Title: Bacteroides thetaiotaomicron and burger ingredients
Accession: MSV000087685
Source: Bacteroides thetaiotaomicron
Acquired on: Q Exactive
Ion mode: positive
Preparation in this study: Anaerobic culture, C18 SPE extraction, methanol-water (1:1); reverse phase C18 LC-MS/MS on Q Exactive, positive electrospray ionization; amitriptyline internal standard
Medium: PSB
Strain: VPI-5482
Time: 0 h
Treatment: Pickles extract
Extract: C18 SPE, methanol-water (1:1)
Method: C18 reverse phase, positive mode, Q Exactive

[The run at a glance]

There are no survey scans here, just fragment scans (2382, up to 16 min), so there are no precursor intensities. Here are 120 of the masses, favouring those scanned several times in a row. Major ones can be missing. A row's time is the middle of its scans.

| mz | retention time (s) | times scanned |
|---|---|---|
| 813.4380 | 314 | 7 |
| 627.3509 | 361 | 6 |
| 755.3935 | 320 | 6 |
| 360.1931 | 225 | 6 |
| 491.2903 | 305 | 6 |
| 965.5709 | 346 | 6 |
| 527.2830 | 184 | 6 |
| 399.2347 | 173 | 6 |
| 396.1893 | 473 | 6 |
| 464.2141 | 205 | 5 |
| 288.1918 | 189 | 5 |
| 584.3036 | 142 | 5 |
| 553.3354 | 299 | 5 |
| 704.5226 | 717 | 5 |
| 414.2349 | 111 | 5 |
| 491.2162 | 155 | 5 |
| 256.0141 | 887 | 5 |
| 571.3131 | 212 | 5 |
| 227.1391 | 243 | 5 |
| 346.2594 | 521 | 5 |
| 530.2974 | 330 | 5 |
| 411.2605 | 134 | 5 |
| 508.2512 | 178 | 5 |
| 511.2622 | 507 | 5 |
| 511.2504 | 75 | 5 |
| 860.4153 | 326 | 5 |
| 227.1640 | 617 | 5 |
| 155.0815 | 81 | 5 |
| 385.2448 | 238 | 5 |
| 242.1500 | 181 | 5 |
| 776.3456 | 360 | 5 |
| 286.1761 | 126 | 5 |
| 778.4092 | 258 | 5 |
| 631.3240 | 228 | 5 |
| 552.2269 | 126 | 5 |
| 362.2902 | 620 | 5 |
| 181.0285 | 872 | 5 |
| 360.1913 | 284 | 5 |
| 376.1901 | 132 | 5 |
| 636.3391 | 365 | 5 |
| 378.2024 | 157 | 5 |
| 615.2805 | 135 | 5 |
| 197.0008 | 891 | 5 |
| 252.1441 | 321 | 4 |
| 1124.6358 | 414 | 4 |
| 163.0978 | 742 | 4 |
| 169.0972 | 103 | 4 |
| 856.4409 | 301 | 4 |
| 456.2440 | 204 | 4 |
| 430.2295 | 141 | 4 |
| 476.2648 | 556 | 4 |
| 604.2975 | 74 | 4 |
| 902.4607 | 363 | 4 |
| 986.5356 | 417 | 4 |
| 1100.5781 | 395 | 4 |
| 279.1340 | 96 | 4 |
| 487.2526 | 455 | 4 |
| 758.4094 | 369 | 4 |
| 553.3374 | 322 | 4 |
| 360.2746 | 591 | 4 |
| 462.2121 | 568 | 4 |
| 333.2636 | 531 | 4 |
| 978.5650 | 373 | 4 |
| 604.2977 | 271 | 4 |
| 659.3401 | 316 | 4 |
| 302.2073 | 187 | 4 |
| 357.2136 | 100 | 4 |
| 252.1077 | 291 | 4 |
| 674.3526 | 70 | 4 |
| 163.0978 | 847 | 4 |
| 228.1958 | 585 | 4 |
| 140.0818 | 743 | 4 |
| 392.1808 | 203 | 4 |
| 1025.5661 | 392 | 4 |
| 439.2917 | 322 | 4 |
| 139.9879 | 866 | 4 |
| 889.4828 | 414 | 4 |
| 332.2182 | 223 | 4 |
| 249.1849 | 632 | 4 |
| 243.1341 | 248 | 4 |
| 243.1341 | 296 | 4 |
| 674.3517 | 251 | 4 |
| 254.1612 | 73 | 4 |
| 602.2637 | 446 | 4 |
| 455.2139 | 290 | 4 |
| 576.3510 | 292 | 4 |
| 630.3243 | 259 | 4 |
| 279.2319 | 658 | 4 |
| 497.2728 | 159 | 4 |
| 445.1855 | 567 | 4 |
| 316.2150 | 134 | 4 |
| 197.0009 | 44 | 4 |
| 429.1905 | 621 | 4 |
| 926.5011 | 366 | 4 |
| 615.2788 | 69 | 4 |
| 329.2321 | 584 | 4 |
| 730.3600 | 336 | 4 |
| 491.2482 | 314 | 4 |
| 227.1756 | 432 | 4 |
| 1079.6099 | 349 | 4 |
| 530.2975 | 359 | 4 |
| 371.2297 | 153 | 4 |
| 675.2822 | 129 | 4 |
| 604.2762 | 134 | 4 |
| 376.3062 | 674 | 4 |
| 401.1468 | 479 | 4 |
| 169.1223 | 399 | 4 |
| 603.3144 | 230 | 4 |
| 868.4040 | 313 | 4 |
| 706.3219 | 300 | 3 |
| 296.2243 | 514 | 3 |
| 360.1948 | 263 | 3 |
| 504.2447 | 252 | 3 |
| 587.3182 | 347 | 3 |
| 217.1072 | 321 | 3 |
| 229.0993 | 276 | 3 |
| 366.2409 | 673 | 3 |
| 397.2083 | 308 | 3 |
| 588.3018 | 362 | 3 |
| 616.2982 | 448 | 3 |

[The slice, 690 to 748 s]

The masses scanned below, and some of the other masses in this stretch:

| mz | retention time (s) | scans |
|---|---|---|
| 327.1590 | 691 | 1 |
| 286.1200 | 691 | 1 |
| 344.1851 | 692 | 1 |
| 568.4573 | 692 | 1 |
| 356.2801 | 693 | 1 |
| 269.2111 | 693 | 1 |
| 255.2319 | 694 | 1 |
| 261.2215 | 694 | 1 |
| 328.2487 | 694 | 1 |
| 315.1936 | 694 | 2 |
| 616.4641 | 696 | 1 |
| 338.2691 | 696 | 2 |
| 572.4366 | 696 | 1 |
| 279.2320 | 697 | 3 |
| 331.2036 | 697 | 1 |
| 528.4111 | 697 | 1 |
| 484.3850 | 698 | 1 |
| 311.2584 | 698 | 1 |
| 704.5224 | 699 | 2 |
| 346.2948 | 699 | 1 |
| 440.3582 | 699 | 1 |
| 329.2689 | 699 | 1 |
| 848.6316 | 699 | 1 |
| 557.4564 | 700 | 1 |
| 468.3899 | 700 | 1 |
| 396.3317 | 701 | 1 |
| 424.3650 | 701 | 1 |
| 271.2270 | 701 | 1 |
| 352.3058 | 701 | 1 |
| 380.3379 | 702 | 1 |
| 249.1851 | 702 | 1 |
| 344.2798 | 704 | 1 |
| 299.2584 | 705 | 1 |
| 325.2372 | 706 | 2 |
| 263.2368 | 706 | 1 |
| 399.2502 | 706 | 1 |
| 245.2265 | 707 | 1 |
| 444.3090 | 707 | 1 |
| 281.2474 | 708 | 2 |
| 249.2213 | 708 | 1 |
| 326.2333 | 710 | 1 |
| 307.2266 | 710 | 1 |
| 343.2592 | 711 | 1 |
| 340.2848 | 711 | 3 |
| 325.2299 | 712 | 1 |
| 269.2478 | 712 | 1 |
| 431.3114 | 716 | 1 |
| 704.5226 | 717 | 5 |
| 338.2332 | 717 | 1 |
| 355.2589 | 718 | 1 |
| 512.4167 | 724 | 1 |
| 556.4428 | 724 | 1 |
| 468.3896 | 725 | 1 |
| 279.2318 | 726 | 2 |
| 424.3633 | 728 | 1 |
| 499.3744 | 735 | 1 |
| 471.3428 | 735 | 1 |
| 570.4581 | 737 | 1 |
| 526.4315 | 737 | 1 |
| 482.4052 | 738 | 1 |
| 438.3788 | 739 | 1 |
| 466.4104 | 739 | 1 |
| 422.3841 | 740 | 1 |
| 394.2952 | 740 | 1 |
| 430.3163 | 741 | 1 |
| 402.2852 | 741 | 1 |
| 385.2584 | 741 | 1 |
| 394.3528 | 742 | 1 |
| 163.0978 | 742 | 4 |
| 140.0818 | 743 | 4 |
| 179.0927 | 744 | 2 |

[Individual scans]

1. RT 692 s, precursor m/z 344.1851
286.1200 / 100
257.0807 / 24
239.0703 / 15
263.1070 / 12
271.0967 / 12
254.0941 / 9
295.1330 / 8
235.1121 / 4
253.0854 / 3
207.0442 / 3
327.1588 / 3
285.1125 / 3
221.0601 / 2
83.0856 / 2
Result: Likely formula C20H22O4 ([M+NH4]+, ion C20H26NO4+).
Assigned peaks:
- 295.1330: C19H19O3+
- 286.1200: C17H18O4+•
- 271.0967: C16H15O4+ loss of C4H11N
- 263.1070: C18H15O2+
- 257.0807: C15H13O4+ loss of C5H13N
Chance of each structure for C20H22O4 [M+NH4]+:
- Dehydrodieugenol, C=CCc1cc(OC)c(O)c(-c2cc(CC=C)cc(OC)c2O)c1 (0.49)
- C=CCc1cc(OC)c(O)cc1-c1cc(O)c(OC)cc1CC=C (0.05)
- C=CCc1cc(OC)c(O)c(-c2cc(CC=C)c(O)c(OC)c2)c1 (0.05)
- C=CCc1cc(O)c(O)c(-c2cc(CC=C)cc(OC)c2OC)c1 (0.03)
- C=CCc1cc(-c2cc(CC=C)c(O)c(OC)c2)cc(OC)c1O (0.03)
- other (0.35)

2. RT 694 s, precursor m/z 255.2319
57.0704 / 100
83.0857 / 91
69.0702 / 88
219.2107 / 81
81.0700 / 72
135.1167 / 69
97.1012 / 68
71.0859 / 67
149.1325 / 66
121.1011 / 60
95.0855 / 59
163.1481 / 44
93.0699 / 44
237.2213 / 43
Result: Ion formula C16H31O2+; adduct and structure open. Likely class: Fatty Acyls.
Assigned peaks:
- 237.2213: C16H29O+ loss of H2O
- 219.2107: C16H27+ loss of 2 H2O
- 135.1167: C10H15+
- 121.1011: C9H13+
- 97.1012: C7H13+
- 95.0855: C7H11+
- 93.0699: C7H9+
- 83.0857: C6H11+
- 81.0700: C6H9+
- 71.0859: C5H11+
- 69.0702: C5H9+
- 57.0704: C4H9+

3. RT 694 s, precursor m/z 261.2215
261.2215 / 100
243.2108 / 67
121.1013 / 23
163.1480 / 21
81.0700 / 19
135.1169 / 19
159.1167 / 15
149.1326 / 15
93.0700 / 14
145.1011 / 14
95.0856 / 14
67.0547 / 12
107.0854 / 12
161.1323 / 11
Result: Ion formula C18H29O+; adduct and structure open.
Assigned peaks:
- 261.2215: precursor
- 243.2108: C18H27+ loss of H2O
- 163.1480: C12H19+ loss of C6H10O
- 161.1323: C12H17+
- 159.1167: C12H15+
- 149.1326: C11H17+
- 145.1011: C11H13+
- 135.1169: C10H15+
- 121.1013: C9H13+
- 107.0854: C8H11+
- 95.0856: C7H11+
- 93.0700: C7H9+
- 81.0700: C6H9+
- 67.0547: C5H7+

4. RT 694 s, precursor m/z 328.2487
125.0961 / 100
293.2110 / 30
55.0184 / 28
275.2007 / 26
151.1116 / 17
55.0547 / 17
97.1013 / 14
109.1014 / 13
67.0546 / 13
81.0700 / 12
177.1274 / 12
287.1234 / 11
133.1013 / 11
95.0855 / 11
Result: Likely formula C18H30O4 ([M+NH4]+, ion C18H34NO4+).
Assigned peaks:
- 293.2110: C18H29O3+ loss of H2O + NH3
- 275.2007: C18H27O2+ loss of 2 H2O + NH3
- 177.1274: C12H17O+
- 151.1116: C10H15O+
- 133.1013: C10H13+
- 125.0961: C8H13O+
- 109.1014: C8H13+
- 97.1013: C7H13+
- 95.0855: C7H11+
- 81.0700: C6H9+
- 67.0546: C5H7+
- 55.0547: C4H7+
- 55.0184: C3H3O+

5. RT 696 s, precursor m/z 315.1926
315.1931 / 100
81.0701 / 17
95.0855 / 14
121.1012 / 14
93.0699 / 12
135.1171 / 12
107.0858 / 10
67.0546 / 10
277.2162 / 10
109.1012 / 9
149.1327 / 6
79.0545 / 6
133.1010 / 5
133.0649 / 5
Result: Ion formula probably C18H28NaO3+.
Assigned peaks:
- 315.1931: precursor
- 149.1327: C11H17+
- 135.1171: C10H15+
- 133.1010: C10H13+
- 133.0649: C9H9O+
- 121.1012: C9H13+
- 109.1012: C8H13+
- 107.0858: C8H11+
- 95.0855: C7H11+
- 93.0699: C7H9+
- 81.0701: C6H9+
- 79.0545: C6H7+
- 67.0546: C5H7+

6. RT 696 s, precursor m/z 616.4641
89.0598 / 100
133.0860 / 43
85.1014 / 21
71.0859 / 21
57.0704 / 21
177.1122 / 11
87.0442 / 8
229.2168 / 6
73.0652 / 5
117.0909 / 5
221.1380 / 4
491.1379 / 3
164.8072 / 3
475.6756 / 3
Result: Likely formula C30H62O11 ([M+NH4]+, ion C30H66NO11+). Likely class: Organooxygen compounds.
Assigned peaks:
- 229.2168: C14H29O2+
- 221.1380: C10H21O5+
- 177.1122: C8H17O4+
- 133.0860: C6H13O3+
- 117.0909: C6H13O2+
- 89.0598: C4H9O2+
- 87.0442: C4H7O2+
- 85.1014: C6H13+
- 73.0652: C4H9O+
- 71.0859: C5H11+
- 57.0704: C4H9+
Chance of each structure for C30H62O11 [M+NH4]+:
- CCCCCCCCCCOCCOCCOCCOCCOCCOCCOCCOCCOCCOCCO (0.46)
- other (0.54)

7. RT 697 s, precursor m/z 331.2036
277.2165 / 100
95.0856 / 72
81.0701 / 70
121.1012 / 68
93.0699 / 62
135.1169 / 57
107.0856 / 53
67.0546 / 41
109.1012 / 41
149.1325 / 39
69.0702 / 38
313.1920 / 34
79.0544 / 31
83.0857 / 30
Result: Formula only (level 4): C18H31ClO3, [M+H]+.
Assigned peaks:
- 313.1920: C18H30ClO2+ loss of H2O
- 277.2165: C18H29O2+
- 149.1325: C11H17+
- 135.1169: C10H15+
- 121.1012: C9H13+
- 109.1012: C8H13+
- 107.0856: C8H11+
- 95.0856: C7H11+
- 93.0699: C7H9+
- 83.0857: C6H11+
- 81.0701: C6H9+
- 79.0544: C6H7+
- 69.0702: C5H9+
- 67.0546: C5H7+

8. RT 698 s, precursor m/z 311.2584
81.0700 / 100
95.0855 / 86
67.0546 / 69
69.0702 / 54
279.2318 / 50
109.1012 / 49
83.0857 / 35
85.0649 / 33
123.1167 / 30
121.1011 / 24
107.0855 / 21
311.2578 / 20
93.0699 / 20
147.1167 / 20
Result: Ion formula C19H35O3+; adduct and structure open. Likely class: Fatty Acyls.
Assigned peaks:
- 311.2578: precursor
- 279.2318: C18H31O2+ loss of CH4O
- 147.1167: C11H15+
- 123.1167: C9H15+
- 121.1011: C9H13+
- 109.1012: C8H13+
- 107.0855: C8H11+
- 95.0855: C7H11+
- 93.0699: C7H9+
- 85.0649: C5H9O+
- 83.0857: C6H11+
- 81.0700: C6H9+
- 69.0702: C5H9+
- 67.0546: C5H7+

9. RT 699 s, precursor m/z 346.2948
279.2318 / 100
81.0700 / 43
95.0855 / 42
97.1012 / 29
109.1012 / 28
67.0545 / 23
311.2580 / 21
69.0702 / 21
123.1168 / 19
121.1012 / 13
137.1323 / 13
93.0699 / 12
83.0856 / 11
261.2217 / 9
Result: Likely formula C19H36O4 ([M+NH4]+, ion C19H40NO4+).
Assigned peaks:
- 311.2580: C19H35O3+ loss of H2O + NH3
- 279.2318: C18H31O2+
- 261.2217: C18H29O+
- 137.1323: C10H17+
- 123.1168: C9H15+
- 121.1012: C9H13+
- 109.1012: C8H13+
- 97.1012: C7H13+
- 95.0855: C7H11+
- 93.0699: C7H9+
- 83.0856: C6H11+
- 81.0700: C6H9+
- 69.0702: C5H9+
- 67.0545: C5H7+

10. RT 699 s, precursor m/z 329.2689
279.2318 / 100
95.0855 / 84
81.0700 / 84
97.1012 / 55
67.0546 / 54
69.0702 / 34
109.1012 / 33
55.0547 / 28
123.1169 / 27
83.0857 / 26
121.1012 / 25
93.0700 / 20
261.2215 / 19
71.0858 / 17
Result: Comes out with scan 9, and the two masses fit one molecule, C19H36O4, as [M+NH4]+ there and [M+H]+ here. The ion is then C19H37O4+.
Assigned peaks:
- 279.2318: C18H31O2+
- 261.2215: C18H29O+
- 123.1169: C9H15+
- 121.1012: C9H13+
- 109.1012: C8H13+
- 97.1012: C7H13+
- 95.0855: C7H11+
- 93.0700: C7H9+
- 83.0857: C6H11+
- 81.0700: C6H9+
- 71.0858: C5H11+
- 69.0702: C5H9+
- 67.0546: C5H7+
- 55.0547: C4H7+

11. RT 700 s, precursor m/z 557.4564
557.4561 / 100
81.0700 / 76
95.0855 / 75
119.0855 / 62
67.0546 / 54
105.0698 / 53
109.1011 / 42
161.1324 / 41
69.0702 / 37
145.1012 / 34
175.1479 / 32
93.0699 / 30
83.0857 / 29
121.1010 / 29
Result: Ion formula C36H61O4+; adduct and structure open.
Assigned peaks:
- 557.4561: precursor
- 175.1479: C13H19+
- 161.1324: C12H17+
- 145.1012: C11H13+
- 121.1010: C9H13+
- 119.0855: C9H11+
- 109.1011: C8H13+
- 105.0698: C8H9+
- 95.0855: C7H11+
- 93.0699: C7H9+
- 83.0857: C6H11+
- 81.0700: C6H9+
- 69.0702: C5H9+
- 67.0546: C5H7+

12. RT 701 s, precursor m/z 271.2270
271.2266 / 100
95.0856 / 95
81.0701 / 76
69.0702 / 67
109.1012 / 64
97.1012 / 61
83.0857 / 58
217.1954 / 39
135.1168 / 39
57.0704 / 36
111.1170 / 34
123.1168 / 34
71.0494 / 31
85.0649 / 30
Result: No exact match. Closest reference: FA 18:2;O ([M+H]+ 297.2424), shifted by -26.0157 (-C2H2). Likely C16H30O3, observed as [M+H]+. Probably C2H2 fewer; the site is not known. Treat the relationship as a lead only.
Assigned peaks:
- 271.2266: precursor
- 217.1954: C16H25+ loss of 3 H2O
- 135.1168: C10H15+
- 123.1168: C9H15+
- 111.1170: C8H15+
- 109.1012: C8H13+
- 97.1012: C7H13+
- 95.0856: C7H11+
- 85.0649: C5H9O+
- 83.0857: C6H11+
- 81.0701: C6H9+
- 71.0494: C4H7O+
- 69.0702: C5H9+
- 57.0704: C4H9+

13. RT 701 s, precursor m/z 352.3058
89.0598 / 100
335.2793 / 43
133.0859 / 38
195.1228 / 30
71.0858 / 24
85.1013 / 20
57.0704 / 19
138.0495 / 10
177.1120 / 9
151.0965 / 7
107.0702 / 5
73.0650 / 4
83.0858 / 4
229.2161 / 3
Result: Likely formula C18H38O5 ([M+NH4]+, ion C18H42NO5+). Likely class: Organooxygen compounds.
Assigned peaks:
- 335.2793: C18H39O5+ loss of NH3
- 195.1228: C8H19O5+
- 151.0965: C6H15O4+
- 107.0702: C4H11O3+
- 85.1013: C6H13+
- 71.0858: C5H11+
- 57.0704: C4H9+
Chance of each structure for C18H38O5 [M+NH4]+:
- 2-[2-[2-(2-decoxyethoxy)ethoxy]ethoxy]ethanol, CCCCCCCCCCOCCOCCOCCOCCO (0.37)
- 2-[2-[2-[2-(8-methylnonoxy)ethoxy]ethoxy]ethoxy]ethanol, CC(C)CCCCCCCOCCOCCOCCOCCO (0.05)
- other (0.58)

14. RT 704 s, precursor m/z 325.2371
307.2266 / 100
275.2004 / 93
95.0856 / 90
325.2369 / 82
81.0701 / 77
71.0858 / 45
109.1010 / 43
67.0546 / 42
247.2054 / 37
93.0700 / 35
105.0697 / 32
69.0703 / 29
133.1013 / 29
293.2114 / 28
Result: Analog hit: FA 18:2;O3 | [M+H-H2O]+ | delta +14.0157 | +CH2. That gives C19H33O4+. Probably one more CH2 (methylated form or homolog); the site is not known. The formula is firmer than the structure.
Assigned peaks:
- 325.2369: precursor
- 307.2266: C19H31O3+ loss of H2O
- 293.2114: C18H29O3+ loss of CH4O
- 275.2004: C18H27O2+
- 133.1013: C10H13+
- 109.1010: C8H13+
- 105.0697: C8H9+
- 95.0856: C7H11+
- 93.0700: C7H9+
- 81.0701: C6H9+
- 69.0703: C5H9+
- 67.0546: C5H7+

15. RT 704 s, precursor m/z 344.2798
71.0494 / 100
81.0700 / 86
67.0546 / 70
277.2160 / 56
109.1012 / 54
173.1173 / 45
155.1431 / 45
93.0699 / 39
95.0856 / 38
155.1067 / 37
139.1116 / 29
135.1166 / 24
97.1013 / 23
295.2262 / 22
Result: Ion formula C19H38NO4+; adduct and structure open.
Assigned peaks:
- 295.2262: C18H31O3+
- 277.2160: C18H29O2+
- 173.1173: C9H17O3+
- 155.1431: C10H19O+
- 155.1067: C9H15O2+
- 139.1116: C9H15O+
- 135.1166: C10H15+
- 109.1012: C8H13+
- 97.1013: C7H13+
- 95.0856: C7H11+
- 93.0699: C7H9+
- 81.0700: C6H9+
- 71.0494: C4H7O+
- 67.0546: C5H7+

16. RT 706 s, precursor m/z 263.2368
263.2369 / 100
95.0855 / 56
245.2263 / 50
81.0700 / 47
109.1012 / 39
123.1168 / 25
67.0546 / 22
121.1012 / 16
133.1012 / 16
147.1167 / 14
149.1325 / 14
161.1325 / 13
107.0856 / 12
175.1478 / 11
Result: Ion formula C18H31O+; adduct and structure open.
Assigned peaks:
- 263.2369: precursor
- 245.2263: C18H29+ loss of H2O
- 175.1478: C13H19+ loss of C5H12O
- 161.1325: C12H17+
- 149.1325: C11H17+
- 147.1167: C11H15+
- 133.1012: C10H13+
- 123.1168: C9H15+
- 121.1012: C9H13+
- 109.1012: C8H13+
- 107.0856: C8H11+
- 95.0855: C7H11+
- 81.0700: C6H9+
- 67.0546: C5H7+

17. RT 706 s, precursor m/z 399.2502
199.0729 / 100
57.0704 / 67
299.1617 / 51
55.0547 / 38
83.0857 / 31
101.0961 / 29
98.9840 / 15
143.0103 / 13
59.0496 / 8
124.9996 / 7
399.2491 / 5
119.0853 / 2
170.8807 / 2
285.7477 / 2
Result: [M+H]+ of C18H39O7P: Tri(butoxyethyl)phosphate, CCCCOCCOP(=O)(OCCOCCCC)OCCOCCCC. Likely class: Organic phosphoric acids and derivatives.
Assigned peaks:
- 399.2491: precursor
- 299.1617: C12H28O6P+ from *OP(=O)(OCCOCCCC)OCCOCCCC
- 199.0729: C6H16O5P+
- 143.0103: C2H8O5P+
- 124.9996: C2H6O4P+
- 101.0961: C6H13O+ from *CCOCCCC
- 98.9840: H4O4P+
- 83.0857: C6H11+
- 59.0496: C3H7O+
- 57.0704: C4H9+ from *CCCC
- 55.0547: C4H7+
Chance of each structure for C18H39O7P [M+H]+:
- Tri(butoxyethyl)phosphate, CCCCOCCOP(=O)(OCCOCCCC)OCCOCCCC (0.97)
- other (0.03)

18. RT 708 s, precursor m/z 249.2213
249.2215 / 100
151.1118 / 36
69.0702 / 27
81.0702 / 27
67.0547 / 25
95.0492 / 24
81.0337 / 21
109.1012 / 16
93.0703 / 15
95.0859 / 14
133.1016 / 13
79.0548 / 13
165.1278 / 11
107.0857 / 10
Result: Ion formula C17H29O+; adduct and structure open.
Assigned peaks:
- 249.2215: precursor
- 165.1278: C11H17O+ loss of C6H12
- 151.1118: C10H15O+ loss of C7H14
- 133.1016: C10H13+
- 109.1012: C8H13+
- 107.0857: C8H11+
- 95.0859: C7H11+
- 95.0492: C6H7O+
- 93.0703: C7H9+
- 81.0702: C6H9+
- 81.0337: C5H5O+
- 79.0548: C6H7+
- 69.0702: C5H9+
- 67.0547: C5H7+

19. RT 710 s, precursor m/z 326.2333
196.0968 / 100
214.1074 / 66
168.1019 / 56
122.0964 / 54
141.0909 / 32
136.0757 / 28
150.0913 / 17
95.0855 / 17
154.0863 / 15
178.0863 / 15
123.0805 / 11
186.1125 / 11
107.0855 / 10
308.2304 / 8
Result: Likely formula C18H31NO4 ([M+H]+, ion C18H32NO4+).
Assigned peaks:
- 214.1074: C10H16NO4+
- 196.0968: C10H14NO3+
- 186.1125: C9H16NO3+
- 178.0863: C10H12NO2+
- 168.1019: C9H14NO2+
- 154.0863: C8H12NO2+
- 150.0913: C9H12NO+
- 141.0909: C8H13O2+
- 136.0757: C8H10NO+
- 123.0805: C8H11O+
- 122.0964: C8H12N+
- 107.0855: C8H11+
- 95.0855: C7H11+

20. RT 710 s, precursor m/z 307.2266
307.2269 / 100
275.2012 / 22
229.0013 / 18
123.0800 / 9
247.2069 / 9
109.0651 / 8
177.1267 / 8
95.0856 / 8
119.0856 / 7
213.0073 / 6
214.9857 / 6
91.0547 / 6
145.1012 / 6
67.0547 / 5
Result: Ion formula C19H31O3+; adduct and structure open.
Assigned peaks:
- 307.2269: precursor
- 275.2012: C18H27O2+ loss of CH4O
- 177.1267: C12H17O+
- 145.1012: C11H13+
- 123.0800: C8H11O+
- 119.0856: C9H11+
- 109.0651: C7H9O+
- 95.0856: C7H11+
- 91.0547: C7H7+
- 67.0547: C5H7+

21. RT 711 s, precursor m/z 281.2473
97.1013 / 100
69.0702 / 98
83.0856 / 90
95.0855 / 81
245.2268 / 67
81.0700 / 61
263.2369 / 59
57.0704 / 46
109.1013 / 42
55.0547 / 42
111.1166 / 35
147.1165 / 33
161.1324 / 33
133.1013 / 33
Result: Ion formula C18H33O2+; adduct and structure open. Likely class: Fatty Acyls.
Assigned peaks:
- 263.2369: C18H31O+ loss of H2O
- 245.2268: C18H29+ loss of 2 H2O
- 147.1165: C11H15+
- 133.1013: C10H13+
- 111.1166: C8H15+
- 109.1013: C8H13+
- 97.1013: C7H13+
- 95.0855: C7H11+
- 83.0856: C6H11+
- 81.0700: C6H9+
- 69.0702: C5H9+
- 57.0704: C4H9+
- 55.0547: C4H7+

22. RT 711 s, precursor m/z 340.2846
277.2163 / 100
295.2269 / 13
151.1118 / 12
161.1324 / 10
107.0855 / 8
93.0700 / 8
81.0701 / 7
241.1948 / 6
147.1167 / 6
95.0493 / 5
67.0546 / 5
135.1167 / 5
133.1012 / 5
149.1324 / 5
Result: Ion formula C20H38NO3+; adduct and structure open.
Assigned peaks:
- 295.2269: C18H31O3+ loss of C2H7N
- 277.2163: C18H29O2+
- 241.1948: C18H25+
- 161.1324: C12H17+
- 151.1118: C10H15O+
- 149.1324: C11H17+
- 147.1167: C11H15+
- 135.1167: C10H15+
- 133.1012: C10H13+
- 107.0855: C8H11+
- 95.0493: C6H7O+
- 93.0700: C7H9+
- 81.0701: C6H9+
- 67.0546: C5H7+

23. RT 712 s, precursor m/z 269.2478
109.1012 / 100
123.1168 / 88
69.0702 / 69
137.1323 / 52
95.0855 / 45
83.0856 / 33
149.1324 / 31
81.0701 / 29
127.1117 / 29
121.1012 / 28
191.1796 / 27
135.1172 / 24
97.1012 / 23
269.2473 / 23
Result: Likely formula C17H32O2 ([M+H]+, ion C17H33O2+).
Assigned peaks:
- 269.2473: precursor
- 191.1796: C14H23+
- 137.1323: C10H17+
- 135.1172: C10H15+
- 127.1117: C8H15O+
- 123.1168: C9H15+
- 121.1012: C9H13+
- 109.1012: C8H13+
- 97.1012: C7H13+
- 95.0855: C7H11+
- 83.0856: C6H11+
- 81.0701: C6H9+
- 69.0702: C5H9+
Chance of each structure for C17H32O2 [M+H]+:
- CC(O)CC1C(C)(O)CCC2C(C)(C)CCCC21C (0.16)
- other (0.84)

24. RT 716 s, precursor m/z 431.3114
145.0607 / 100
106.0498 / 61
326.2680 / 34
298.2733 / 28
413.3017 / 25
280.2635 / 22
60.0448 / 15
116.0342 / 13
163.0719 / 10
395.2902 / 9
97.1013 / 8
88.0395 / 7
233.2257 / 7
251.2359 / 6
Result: Likely formula C22H42N2O6 ([M+H]+, ion C22H43N2O6+).
Assigned peaks:
- 413.3017: C22H41N2O5+ loss of H2O
- 395.2902: C22H39N2O4+ loss of 2 H2O
- 326.2680: C19H36NO3+
- 298.2733: C18H36NO2+
- 280.2635: C18H34NO+
- 233.2257: C17H29+
- 163.0719: C5H11N2O4+
- 145.0607: C5H9N2O3+
- 116.0342: C4H6NO3+
- 106.0498: C3H8NO3+
- 97.1013: C7H13+
- 88.0395: C3H6NO2+
- 60.0448: C2H6NO+

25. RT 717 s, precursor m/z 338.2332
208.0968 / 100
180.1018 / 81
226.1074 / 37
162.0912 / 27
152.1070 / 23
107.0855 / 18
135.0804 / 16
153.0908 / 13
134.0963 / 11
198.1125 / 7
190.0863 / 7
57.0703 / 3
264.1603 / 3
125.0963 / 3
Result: Likely formula C19H31NO4 ([M+H]+, ion C19H32NO4+).
Assigned peaks:
- 226.1074: C11H16NO4+
- 208.0968: C11H14NO3+
- 198.1125: C10H16NO3+
- 180.1018: C10H14NO2+
- 162.0912: C10H12NO+
- 153.0908: C9H13O2+
- 152.1070: C9H14NO+
- 135.0804: C9H11O+
- 134.0963: C9H12N+
- 107.0855: C8H11+

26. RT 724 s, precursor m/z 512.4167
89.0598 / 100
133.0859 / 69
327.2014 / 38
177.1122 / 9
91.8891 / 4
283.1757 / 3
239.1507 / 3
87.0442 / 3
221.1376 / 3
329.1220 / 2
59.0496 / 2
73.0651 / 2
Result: Likely formula C26H54O8 ([M+NH4]+, ion C26H58NO8+).
Assigned peaks:
- 327.2014: C14H31O8+
- 177.1122: C8H17O4+
- 133.0859: C6H13O3+
- 89.0598: C4H9O2+

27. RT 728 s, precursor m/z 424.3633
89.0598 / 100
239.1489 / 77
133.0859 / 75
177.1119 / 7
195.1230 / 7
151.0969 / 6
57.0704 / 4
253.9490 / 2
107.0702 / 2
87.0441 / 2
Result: Likely Laureth-5, CCCCCCCCCCCCOCCOCCOCCOCCOCCO or a close isomer (C22H46O6, [M+NH4]+).
Assigned peaks:
- 239.1489: C10H23O6+
- 195.1230: C8H19O5+
- 151.0969: C6H15O4+
Chance of each structure for C22H46O6 [M+NH4]+:
- Laureth-5, CCCCCCCCCCCCOCCOCCOCCOCCOCCO (0.49)
- CCCCCCCCCCC(C)OCCOCCOCCOCCOCCO (0.17)
- CCCCCCCCCC(CC)OCCOCCOCCOCCOCCO (0.09)
- CCCCCCCC(CCCC)OCCOCCOCCOCCOCCO (0.04)
- other (0.21)

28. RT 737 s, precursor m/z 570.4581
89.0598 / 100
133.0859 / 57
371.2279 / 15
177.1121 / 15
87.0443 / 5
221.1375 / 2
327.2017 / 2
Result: Likely formula C29H60O9 ([M+NH4]+, ion C29H64NO9+).
Assigned peaks:
- 371.2279: C16H35O9+
- 177.1121: C8H17O4+
- 133.0859: C6H13O3+
- 89.0598: C4H9O2+
- 87.0443: C4H7O2+
Chance of each structure for C29H60O9 [M+NH4]+:
- CCCCCCCCCCCC(C)OCCOCCOCCOCCOCCOCCOCCOCCO (0.26)
- CCCCCCCCCCCCCOCCOCCOCCOCCOCCOCCOCCOCCO (0.14)
- CCCCCCCCCCC(CC)OCCOCCOCCOCCOCCOCCOCCOCCO (in silico) (0.04)
- CCCCCCC(CCCCCC)OCCOCCOCCOCCOCCOCCOCCOCCO (in silico) (0.03)
- other (0.53)

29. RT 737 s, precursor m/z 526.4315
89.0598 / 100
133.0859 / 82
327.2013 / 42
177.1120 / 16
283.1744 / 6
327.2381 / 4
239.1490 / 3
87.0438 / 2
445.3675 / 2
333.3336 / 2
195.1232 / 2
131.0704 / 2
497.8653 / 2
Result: Likely formula C27H56O8 ([M+NH4]+, ion C27H60NO8+). Likely class: Organooxygen compounds.
Assigned peaks:
- 327.2013: C14H31O8+
- 283.1744: C12H27O7+
Chance of each structure for C27H56O8 [M+NH4]+:
- CCCCCCCCCCCCCOCCOCCOCCOCCOCCOCCOCCO (0.19)
- CCCCCCCCCCCC(C)OCCOCCOCCOCCOCCOCCOCCO (in silico) (0.10)
- other (0.71)

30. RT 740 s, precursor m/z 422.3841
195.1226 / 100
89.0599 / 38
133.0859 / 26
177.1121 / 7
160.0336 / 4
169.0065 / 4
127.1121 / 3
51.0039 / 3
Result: Likely formula C23H48O5 ([M+NH4]+, ion C23H52NO5+).
Assigned peaks:
- 195.1226: C8H19O5+
Chance of each structure for C23H48O5 [M+NH4]+:
- 2-[2-[2-(2-pentadecoxyethoxy)ethoxy]ethoxy]ethanol, CCCCCCCCCCCCCCCOCCOCCOCCOCCO (0.48)
- other (0.52)

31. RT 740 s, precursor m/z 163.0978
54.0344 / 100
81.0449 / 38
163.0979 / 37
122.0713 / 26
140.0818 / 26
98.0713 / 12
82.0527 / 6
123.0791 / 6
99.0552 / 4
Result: Ion formula C8H11N4+; adduct and structure open.
Assigned peaks:
- 163.0979: precursor
- 122.0713: C6H8N3+ loss of C2H3N
- 98.0713: C4H8N3+ loss of C4H3N
- 81.0449: C4H5N2+ loss of C4H6N2
- 54.0344: C3H4N+

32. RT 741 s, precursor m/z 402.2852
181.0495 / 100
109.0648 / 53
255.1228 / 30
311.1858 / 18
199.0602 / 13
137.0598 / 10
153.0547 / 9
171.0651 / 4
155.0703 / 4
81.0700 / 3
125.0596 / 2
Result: Likely formula C21H36O6 ([M+NH4]+, ion C21H40NO6+).
Assigned peaks:
- 199.0602: C9H11O5+
- 181.0495: C9H9O4+
- 171.0651: C8H11O4+
- 153.0547: C8H9O3+
- 137.0598: C8H9O2+
- 109.0648: C7H9O+
Chance of each structure for C21H36O6 [M+NH4]+:
- tributyl cyclohexane-1,2,4-tricarboxylate, CCCCOC(=O)C1CCC(C(=O)OCCCC)C(C(=O)OCCCC)C1 (0.22)
- tributyl cyclohexane-1,2,3-tricarboxylate, CCCCOC(=O)C1CCCC(C(=O)OCCCC)C1C(=O)OCCCC (0.13)
- tributyl cyclohexane-1,3,5-tricarboxylate, CCCCOC(=O)C1CC(C(=O)OCCCC)CC(C(=O)OCCCC)C1 (0.11)
- tris(2-methylpropyl) cyclohexane-1,2,3-tricarboxylate, CC(C)COC(=O)C1CCCC(C(=O)OCC(C)C)C1C(=O)OCC(C)C (0.09)
- tris(2-methylpropyl) cyclohexane-1,3,5-tricarboxylate, CC(C)COC(=O)C1CC(C(=O)OCC(C)C)CC(C(=O)OCC(C)C)C1 (0.07)
- other (0.38)

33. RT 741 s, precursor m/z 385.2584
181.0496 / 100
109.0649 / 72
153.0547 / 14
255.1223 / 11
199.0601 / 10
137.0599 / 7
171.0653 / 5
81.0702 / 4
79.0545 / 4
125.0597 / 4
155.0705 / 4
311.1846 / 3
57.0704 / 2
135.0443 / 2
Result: Appears at about the same time as scan 32, and together they fit one molecule, C21H36O6, as [M+NH4]+ there and [M+H]+ here. So this ion is probably C21H37O6+.
Assigned peaks:
- 255.1223: C13H19O5+
- 199.0601: C9H11O5+
- 181.0496: C9H9O4+
- 171.0653: C8H11O4+
- 153.0547: C8H9O3+
- 137.0599: C8H9O2+
- 125.0597: C7H9O2+
- 109.0649: C7H9O+
- 81.0702: C6H9+
- 79.0545: C6H7+
Chance of each structure for C21H36O6 [M+H]+:
- tributyl cyclohexane-1,2,3-tricarboxylate, CCCCOC(=O)C1CCCC(C(=O)OCCCC)C1C(=O)OCCCC (0.22)
- tributyl cyclohexane-1,2,4-tricarboxylate, CCCCOC(=O)C1CCC(C(=O)OCCCC)C(C(=O)OCCCC)C1 (0.15)
- tris(2-methylpropyl) cyclohexane-1,2,3-tricarboxylate, CC(C)COC(=O)C1CCCC(C(=O)OCC(C)C)C1C(=O)OCC(C)C (0.09)
- tributyl cyclohexane-1,3,5-tricarboxylate, CCCCOC(=O)C1CC(C(=O)OCCCC)CC(C(=O)OCCCC)C1 (0.06)
- tris(2-methylpropyl) cyclohexane-1,2,4-tricarboxylate, CC(C)COC(=O)C1CCC(C(=O)OCC(C)C)C(C(=O)OCC(C)C)C1 (0.06)
- other (0.42)

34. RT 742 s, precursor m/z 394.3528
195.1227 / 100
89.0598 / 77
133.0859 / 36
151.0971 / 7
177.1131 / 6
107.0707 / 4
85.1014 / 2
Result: Likely formula C21H44O5 ([M+NH4]+, ion C21H48NO5+). Likely class: Organooxygen compounds.
Assigned peaks:
- 195.1227: C8H19O5+
- 151.0971: C6H15O4+
Chance of each structure for C21H44O5 [M+NH4]+:
- 2-[2-[2-(2-tridecoxyethoxy)ethoxy]ethoxy]ethanol, CCCCCCCCCCCCCOCCOCCOCCOCCO (0.13)
- 2-[2-[2-(2-tridecan-7-yloxyethoxy)ethoxy]ethoxy]ethanol, CCCCCCC(CCCCCC)OCCOCCOCCOCCO (0.06)
- CCCCCCCCCCCC(C)OCCOCCOCCOCCO (in silico) (0.04)
- other (0.77)

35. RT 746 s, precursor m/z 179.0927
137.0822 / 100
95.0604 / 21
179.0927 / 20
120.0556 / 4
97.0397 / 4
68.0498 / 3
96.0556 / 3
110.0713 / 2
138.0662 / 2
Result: Ion formula C8H11N4O+; adduct and structure open.
Assigned peaks:
- 179.0927: precursor
- 137.0822: C6H9N4+ loss of C2H2O
- 120.0556: C6H6N3+ loss of C2H5NO
- 97.0397: C4H5N2O+ loss of C4H6N2
- 95.0604: C5H7N2+ loss of C3H4N2O

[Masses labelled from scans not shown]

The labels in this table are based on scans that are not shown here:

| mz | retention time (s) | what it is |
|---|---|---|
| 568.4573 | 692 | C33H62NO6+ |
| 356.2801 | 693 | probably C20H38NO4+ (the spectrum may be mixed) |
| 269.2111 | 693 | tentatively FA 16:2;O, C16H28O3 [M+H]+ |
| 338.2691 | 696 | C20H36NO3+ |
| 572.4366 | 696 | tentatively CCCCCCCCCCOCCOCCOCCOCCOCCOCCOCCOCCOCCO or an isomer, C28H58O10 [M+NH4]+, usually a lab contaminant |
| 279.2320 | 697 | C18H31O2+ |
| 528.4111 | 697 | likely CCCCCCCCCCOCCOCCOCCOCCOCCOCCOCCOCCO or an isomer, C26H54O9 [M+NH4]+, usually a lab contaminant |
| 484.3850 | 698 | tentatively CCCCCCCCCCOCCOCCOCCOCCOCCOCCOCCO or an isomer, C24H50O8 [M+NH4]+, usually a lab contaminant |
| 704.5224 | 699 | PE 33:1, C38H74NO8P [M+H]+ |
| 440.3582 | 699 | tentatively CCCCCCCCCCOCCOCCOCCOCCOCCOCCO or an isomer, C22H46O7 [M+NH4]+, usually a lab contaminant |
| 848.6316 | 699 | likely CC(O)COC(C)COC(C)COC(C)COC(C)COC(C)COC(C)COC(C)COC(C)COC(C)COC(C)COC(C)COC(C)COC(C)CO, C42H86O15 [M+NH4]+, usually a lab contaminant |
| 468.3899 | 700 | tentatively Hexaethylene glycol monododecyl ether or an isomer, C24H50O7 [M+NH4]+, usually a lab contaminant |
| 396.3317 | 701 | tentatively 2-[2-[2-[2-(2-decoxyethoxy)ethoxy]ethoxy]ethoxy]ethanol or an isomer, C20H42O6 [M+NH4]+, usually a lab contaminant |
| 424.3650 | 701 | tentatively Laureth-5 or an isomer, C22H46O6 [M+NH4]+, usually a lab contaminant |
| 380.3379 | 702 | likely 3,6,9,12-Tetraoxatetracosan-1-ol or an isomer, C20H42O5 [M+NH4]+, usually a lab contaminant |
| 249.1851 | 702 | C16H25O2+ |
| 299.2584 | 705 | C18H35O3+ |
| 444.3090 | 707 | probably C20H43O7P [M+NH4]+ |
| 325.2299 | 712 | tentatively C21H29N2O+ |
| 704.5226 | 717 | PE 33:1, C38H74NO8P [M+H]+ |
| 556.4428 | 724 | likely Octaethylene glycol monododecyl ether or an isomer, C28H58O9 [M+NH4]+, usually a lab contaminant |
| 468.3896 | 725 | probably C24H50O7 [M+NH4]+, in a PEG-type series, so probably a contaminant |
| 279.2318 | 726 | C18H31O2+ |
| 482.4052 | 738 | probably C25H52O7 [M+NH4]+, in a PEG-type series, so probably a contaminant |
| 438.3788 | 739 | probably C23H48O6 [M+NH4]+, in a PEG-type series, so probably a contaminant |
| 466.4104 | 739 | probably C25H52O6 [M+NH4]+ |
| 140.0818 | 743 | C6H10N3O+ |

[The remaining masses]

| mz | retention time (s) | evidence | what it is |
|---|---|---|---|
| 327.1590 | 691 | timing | probably [M+H]+ of the molecule that gives 344.1851 (C20H22O4) |
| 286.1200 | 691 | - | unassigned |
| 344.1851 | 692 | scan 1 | probably C20H22O4 [M+NH4]+ |
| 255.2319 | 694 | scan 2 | C16H31O2+ |
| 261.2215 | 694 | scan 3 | C18H29O+ |
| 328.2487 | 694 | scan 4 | probably C18H30O4 [M+NH4]+ |
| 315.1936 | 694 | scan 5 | tentatively C18H28NaO3+ |
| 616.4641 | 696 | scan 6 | probably C30H62O11 [M+NH4]+, in a PEG-type series, so probably a contaminant |
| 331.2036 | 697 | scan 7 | probably C18H31ClO3 [M+H]+ |
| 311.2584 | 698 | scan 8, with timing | probably [M+H-H2O]+ of the molecule that gives 329.2689 (C19H36O4) |
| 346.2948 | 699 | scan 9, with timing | probably [M+NH4]+ of the molecule that gives 329.2689 (C19H36O4) |
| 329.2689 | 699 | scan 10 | probably C19H36O4 [M+H]+ |
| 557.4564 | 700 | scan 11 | C36H61O4+ |
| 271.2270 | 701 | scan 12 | probably C16H30O3 [M+H]+ |
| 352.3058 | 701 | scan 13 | probably C18H38O5 [M+NH4]+, in a PEG-type series, so probably a contaminant |
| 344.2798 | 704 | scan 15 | C19H38NO4+ |
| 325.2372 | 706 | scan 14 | C19H33O4+ |
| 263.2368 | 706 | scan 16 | C18H31O+ |
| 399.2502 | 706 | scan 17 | Tri(butoxyethyl)phosphate, C18H39O7P [M+H]+, usually a lab contaminant |
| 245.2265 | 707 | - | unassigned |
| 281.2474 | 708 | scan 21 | C18H33O2+ |
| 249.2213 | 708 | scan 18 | C17H29O+ |
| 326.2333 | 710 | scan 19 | probably C18H31NO4 [M+H]+ |
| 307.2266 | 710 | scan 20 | C19H31O3+ |
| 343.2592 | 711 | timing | probably [M+NH4]+ of the molecule that gives 326.2333 (C18H31NO4) |
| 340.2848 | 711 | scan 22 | C20H38NO3+ |
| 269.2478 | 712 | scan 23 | probably C17H32O2 [M+H]+ |
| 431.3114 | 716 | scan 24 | probably C22H42N2O6 [M+H]+ |
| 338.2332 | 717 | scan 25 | probably C19H31NO4 [M+H]+ |
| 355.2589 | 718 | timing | probably [M+NH4]+ of the molecule that gives 338.2332 (C19H31NO4) |
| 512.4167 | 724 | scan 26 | probably C26H54O8 [M+NH4]+, in a PEG-type series, so probably a contaminant |
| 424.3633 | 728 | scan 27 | likely Laureth-5 or an isomer, C22H46O6 [M+NH4]+, usually a lab contaminant |
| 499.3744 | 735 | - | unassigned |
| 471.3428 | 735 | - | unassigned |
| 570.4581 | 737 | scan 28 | probably C29H60O9 [M+NH4]+, in a PEG-type series, so probably a contaminant |
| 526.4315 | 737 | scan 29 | probably C27H56O8 [M+NH4]+, in a PEG-type series, so probably a contaminant |
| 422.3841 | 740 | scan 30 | probably C23H48O5 [M+NH4]+ |
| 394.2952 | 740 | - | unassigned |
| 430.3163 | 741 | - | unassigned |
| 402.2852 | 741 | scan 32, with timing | probably [M+NH4]+ of the molecule that gives 385.2584 (C21H36O6) |
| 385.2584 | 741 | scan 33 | probably C21H36O6 [M+H]+ |
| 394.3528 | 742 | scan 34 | probably C21H44O5 [M+NH4]+, in a PEG-type series, so probably a contaminant |
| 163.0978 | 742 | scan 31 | C8H11N4+ |
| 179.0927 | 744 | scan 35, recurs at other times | C8H11N4O+ (perhaps background, or a peak's tail) |

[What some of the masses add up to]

- At 692 s, 2 masses probably come from one molecule, C20H22O4: 344.1851 [M+NH4]+ and 327.1590 [M+H]+.
- At 699 s, 3 masses probably come from one molecule, C19H36O4: 329.2689 [M+H]+, 346.2948 [M+NH4]+ and 311.2584 [M+H-H2O]+.
- At 710 s, 2 masses probably come from one molecule, C18H31NO4: 326.2333 [M+H]+ and 343.2592 [M+NH4]+.
- At 717 s, 2 masses probably come from one molecule, C19H31NO4: 338.2332 [M+H]+ and 355.2589 [M+NH4]+.
- At 741 s, 2 masses probably come from one molecule, C21H36O6: 385.2584 [M+H]+ and 402.2852 [M+NH4]+.